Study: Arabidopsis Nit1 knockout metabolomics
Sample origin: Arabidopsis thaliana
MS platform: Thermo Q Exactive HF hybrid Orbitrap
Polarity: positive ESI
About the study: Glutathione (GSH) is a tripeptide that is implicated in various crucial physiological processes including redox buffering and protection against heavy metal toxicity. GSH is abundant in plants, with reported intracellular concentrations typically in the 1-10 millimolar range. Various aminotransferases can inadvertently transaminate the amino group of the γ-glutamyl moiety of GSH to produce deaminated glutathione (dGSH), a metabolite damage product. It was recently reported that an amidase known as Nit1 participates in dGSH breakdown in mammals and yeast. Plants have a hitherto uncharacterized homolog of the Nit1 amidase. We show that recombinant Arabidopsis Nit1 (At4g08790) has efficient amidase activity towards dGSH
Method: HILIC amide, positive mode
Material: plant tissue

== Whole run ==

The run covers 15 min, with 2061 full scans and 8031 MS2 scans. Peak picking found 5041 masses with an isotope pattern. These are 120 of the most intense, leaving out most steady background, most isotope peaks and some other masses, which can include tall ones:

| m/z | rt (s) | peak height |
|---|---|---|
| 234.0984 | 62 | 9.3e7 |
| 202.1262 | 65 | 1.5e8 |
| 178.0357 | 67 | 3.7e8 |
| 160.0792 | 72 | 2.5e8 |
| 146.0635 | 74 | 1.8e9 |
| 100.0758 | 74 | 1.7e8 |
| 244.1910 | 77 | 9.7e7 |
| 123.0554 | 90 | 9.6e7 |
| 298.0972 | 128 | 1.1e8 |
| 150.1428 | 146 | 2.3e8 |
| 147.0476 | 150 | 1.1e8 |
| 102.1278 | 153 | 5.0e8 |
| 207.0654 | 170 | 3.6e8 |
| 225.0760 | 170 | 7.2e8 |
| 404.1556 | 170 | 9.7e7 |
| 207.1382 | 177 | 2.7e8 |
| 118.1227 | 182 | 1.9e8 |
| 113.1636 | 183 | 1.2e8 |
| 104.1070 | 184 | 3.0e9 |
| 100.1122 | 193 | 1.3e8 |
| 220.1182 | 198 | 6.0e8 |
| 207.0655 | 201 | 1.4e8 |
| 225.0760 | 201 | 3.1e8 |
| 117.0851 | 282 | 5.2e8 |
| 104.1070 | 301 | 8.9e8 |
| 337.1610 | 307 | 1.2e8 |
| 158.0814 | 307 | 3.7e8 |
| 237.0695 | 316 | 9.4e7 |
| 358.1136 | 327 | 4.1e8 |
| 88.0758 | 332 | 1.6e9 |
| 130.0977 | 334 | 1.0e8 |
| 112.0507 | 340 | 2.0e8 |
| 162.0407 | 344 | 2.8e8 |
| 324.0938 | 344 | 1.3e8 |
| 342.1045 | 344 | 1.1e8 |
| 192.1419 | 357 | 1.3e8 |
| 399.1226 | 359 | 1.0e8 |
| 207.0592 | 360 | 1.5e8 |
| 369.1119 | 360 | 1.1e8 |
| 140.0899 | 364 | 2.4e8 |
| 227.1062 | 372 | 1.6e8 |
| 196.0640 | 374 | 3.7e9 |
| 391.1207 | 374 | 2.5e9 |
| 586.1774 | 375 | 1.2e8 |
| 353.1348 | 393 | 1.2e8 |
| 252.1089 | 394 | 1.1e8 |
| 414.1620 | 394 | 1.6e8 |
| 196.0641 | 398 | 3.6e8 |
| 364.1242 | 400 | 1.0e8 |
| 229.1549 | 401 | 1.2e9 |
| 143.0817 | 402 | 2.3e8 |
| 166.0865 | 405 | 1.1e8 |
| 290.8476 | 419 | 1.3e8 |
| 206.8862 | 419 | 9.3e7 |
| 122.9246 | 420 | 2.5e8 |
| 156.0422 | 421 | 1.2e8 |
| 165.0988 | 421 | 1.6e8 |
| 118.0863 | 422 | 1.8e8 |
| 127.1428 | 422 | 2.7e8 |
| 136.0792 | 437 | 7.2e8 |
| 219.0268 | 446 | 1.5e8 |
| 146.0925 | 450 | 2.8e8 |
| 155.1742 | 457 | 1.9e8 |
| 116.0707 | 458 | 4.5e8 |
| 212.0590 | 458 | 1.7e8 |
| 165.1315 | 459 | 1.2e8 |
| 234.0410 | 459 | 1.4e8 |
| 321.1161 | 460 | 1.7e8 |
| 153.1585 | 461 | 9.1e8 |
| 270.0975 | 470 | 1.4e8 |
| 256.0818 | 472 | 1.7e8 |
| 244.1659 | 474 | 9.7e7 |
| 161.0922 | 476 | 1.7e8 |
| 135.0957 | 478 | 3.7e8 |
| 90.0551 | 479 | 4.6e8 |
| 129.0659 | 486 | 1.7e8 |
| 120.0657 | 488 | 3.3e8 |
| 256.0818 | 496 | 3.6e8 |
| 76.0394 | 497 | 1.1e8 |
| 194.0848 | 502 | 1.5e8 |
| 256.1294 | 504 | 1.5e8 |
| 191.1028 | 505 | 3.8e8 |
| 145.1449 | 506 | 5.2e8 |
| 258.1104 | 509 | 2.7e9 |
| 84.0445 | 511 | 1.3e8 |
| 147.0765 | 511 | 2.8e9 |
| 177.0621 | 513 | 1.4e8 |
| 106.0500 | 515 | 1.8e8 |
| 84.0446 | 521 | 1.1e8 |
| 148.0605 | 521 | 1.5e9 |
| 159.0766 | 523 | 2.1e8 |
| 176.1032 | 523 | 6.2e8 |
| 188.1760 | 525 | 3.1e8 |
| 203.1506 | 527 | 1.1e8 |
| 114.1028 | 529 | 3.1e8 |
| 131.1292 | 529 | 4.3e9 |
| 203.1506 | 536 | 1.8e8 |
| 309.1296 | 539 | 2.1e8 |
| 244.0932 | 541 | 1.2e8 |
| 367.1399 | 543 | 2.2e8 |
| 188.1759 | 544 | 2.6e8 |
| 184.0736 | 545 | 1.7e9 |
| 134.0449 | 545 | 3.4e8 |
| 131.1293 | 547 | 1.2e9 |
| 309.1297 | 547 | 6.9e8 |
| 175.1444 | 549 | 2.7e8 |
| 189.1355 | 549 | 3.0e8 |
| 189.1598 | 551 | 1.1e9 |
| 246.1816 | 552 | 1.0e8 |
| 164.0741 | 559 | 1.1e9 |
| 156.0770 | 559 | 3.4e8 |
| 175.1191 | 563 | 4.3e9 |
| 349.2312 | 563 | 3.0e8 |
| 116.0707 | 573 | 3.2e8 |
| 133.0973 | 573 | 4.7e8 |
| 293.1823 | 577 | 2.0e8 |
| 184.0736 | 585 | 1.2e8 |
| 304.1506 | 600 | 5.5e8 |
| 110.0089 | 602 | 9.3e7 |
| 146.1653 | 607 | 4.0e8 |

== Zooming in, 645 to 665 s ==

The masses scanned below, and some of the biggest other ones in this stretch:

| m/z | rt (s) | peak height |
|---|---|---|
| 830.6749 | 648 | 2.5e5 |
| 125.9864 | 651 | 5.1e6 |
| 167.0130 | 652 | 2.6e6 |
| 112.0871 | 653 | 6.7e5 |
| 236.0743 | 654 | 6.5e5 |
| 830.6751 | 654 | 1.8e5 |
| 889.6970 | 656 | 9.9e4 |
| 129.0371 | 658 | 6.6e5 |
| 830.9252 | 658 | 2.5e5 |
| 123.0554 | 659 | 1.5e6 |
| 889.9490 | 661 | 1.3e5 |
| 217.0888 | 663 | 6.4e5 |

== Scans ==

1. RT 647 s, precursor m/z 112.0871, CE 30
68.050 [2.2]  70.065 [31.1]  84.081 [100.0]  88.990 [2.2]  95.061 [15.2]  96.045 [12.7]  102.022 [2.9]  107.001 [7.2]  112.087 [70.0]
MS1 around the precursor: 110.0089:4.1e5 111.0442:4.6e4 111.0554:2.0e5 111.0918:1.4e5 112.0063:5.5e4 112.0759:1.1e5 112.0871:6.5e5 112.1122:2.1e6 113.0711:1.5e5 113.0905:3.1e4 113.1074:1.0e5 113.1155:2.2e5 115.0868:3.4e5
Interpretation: Ion formula C5H10N3+; adduct and structure open. The spectrum may be mixed.

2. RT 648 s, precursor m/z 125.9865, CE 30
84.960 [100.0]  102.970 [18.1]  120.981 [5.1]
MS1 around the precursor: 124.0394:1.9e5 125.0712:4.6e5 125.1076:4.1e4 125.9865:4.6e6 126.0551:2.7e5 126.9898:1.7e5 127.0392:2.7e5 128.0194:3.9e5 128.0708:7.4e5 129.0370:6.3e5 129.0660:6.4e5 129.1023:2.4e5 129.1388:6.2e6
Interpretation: Likely calcium adduct ion: CaC3H4NO2+.

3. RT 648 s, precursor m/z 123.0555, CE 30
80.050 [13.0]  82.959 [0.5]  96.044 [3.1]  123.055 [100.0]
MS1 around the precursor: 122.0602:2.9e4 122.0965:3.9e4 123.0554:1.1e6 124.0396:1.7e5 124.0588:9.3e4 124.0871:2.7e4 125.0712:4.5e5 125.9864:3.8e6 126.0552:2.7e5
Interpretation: Tentatively Nicotinamide, NC(=O)c1cccnc1 (C6H6N2O, [M+H]+).
Structure candidates for C6H6N2O [M+H]+, most likely first: Nicotinamide, NC(=O)c1cccnc1, p=0.60 | Isonicotinamide, NC(=O)c1ccncc1, p=0.19 | none of these, p=0.21
Fragment ions: m/z 80.050 C5H6N+ (HNCO lost) | m/z 96.044 C5H6NO+ (HCN lost) | m/z 123.055 precursor

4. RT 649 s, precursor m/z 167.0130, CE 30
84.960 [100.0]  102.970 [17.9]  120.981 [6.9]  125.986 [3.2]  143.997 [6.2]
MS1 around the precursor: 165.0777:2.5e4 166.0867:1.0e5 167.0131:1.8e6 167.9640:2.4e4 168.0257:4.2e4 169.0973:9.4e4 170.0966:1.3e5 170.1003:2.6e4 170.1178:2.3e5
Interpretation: Reads as inorganic or metal-containing ion.

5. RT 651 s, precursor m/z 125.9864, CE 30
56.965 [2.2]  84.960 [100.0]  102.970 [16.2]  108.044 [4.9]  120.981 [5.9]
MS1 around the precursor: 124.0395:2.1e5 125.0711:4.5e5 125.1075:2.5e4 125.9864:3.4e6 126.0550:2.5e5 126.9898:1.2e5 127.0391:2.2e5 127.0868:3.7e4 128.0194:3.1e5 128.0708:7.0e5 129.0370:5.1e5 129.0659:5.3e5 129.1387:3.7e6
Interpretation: Likely calcium adduct ion: CaC3H4NO2+.

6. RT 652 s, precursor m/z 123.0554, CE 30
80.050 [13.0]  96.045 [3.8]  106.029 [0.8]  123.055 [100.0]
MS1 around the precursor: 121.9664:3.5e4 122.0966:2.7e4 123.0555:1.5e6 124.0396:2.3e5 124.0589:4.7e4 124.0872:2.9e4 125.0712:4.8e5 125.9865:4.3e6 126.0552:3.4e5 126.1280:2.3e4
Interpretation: Likely Nicotinamide, NC(=O)c1cccnc1 (C6H6N2O, [M+H]+). Class: Pyridines and derivatives.
Structure candidates for C6H6N2O [M+H]+, most likely first: Nicotinamide, NC(=O)c1cccnc1, p=0.75 | none of these, p=0.25
Fragment ions: m/z 80.050 C5H6N+ (HNCO lost) | m/z 96.045 C5H6NO+ (HCN lost) | m/z 106.029 C6H4NO+ (NH3 lost) | m/z 123.055 precursor

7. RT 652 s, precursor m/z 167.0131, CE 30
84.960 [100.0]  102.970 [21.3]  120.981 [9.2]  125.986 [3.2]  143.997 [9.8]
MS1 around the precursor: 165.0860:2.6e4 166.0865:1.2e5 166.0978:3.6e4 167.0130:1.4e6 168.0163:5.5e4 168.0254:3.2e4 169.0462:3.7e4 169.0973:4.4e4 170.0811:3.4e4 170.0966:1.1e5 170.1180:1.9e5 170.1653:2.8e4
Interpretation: Reads as inorganic or metal-containing ion.

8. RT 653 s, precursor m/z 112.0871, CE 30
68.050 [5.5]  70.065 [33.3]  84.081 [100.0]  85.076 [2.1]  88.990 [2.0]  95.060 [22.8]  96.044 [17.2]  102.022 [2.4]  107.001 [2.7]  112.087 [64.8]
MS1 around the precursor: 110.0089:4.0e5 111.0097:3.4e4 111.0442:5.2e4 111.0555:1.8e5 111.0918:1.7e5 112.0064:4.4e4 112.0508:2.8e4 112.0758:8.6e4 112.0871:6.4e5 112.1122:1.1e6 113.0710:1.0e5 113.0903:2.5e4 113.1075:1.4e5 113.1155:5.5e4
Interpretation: Ion formula C5H10N3+; adduct and structure open. The spectrum may be mixed.

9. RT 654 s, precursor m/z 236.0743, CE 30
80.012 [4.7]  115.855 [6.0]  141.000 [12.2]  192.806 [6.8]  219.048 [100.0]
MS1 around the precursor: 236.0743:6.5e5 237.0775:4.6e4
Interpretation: Tentative composition C12H14NO2S+.
Fragment ions: m/z 141.000 C6H5O2S+ (C6H9N lost) | m/z 219.048 C12H11O2S+ (NH3 lost)

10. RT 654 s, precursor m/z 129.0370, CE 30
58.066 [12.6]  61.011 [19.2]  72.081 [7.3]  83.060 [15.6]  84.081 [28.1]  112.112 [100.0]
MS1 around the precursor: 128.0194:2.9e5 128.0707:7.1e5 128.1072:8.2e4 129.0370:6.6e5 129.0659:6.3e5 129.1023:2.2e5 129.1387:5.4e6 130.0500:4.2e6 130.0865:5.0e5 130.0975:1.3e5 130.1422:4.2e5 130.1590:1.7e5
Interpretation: Fragments with one fitting formula: 83.060 C4H7N2+. The spectrum may be mixed.

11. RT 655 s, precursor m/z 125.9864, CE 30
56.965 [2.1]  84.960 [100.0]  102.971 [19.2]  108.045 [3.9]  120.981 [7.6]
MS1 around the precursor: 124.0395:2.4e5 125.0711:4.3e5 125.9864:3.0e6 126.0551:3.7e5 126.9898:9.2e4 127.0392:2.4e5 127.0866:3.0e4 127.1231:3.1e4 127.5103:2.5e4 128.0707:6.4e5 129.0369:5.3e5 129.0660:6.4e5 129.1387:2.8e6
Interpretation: Likely calcium adduct ion: CaC3H4NO2+.

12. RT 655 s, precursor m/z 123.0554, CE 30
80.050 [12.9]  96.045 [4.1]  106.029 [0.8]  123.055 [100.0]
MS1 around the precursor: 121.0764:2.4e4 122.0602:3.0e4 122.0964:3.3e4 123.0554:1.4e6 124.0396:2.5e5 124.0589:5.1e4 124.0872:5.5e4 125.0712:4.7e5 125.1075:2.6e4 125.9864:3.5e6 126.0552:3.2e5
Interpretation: Likely Nicotinamide, NC(=O)c1cccnc1 (C6H6N2O, [M+H]+). Class: Pyridines and derivatives.
Structure candidates for C6H6N2O [M+H]+, most likely first: Nicotinamide, NC(=O)c1cccnc1, p=0.75 | none of these, p=0.25
Fragment ions: m/z 80.050 C5H6N+ (HNCO lost) | m/z 96.045 C5H6NO+ (HCN lost) | m/z 106.029 C6H4NO+ (NH3 lost) | m/z 123.055 precursor

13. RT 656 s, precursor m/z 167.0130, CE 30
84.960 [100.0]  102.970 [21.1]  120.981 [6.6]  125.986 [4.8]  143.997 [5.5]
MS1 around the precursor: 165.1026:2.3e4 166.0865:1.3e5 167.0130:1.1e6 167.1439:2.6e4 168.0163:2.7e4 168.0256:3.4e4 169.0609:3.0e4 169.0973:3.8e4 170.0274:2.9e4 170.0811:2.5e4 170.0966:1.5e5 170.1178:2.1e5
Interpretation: Reads as inorganic or metal-containing ion.

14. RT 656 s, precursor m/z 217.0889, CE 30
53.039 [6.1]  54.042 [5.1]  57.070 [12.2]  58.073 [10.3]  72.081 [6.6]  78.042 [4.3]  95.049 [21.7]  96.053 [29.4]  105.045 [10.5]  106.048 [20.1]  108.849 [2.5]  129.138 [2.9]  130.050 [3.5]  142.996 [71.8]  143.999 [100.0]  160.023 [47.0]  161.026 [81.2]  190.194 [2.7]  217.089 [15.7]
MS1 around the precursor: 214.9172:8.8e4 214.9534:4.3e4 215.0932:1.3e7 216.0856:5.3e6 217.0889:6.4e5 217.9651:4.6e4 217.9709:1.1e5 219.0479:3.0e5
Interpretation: Likely magnesium adduct ion: MgC4H16N3O4Na+.

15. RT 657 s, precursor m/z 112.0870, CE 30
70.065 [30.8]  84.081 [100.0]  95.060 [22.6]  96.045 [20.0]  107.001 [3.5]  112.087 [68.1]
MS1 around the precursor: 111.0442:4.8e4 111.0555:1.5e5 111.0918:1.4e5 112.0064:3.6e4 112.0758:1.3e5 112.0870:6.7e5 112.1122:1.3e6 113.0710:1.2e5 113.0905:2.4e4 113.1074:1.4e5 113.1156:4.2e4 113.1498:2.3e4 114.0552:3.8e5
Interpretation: Ion formula C5H10N3+; adduct and structure open. The spectrum may be mixed.

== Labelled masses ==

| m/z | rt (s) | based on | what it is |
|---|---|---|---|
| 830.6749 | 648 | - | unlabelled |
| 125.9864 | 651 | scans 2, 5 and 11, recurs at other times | probably a calcium adduct ion (perhaps background, or a peak's tail) |
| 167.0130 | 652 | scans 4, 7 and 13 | probably an inorganic or metal-containing ion |
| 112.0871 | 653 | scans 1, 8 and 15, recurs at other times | probably C5H10N3+ (the spectrum may be mixed) (perhaps background, or a peak's tail) |
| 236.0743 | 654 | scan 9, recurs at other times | tentatively C12H14NO2S+ (perhaps background, or a peak's tail) |
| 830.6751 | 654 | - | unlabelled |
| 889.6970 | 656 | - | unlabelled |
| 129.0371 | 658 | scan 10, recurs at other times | unlabelled (perhaps background, or a peak's tail) |
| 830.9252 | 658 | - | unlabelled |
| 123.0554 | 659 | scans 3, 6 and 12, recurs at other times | likely Nicotinamide, C6H6N2O [M+H]+ (perhaps background, or a peak's tail) |
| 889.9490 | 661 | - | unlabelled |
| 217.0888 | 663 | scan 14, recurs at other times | probably a magnesium adduct ion (perhaps background, or a peak's tail) |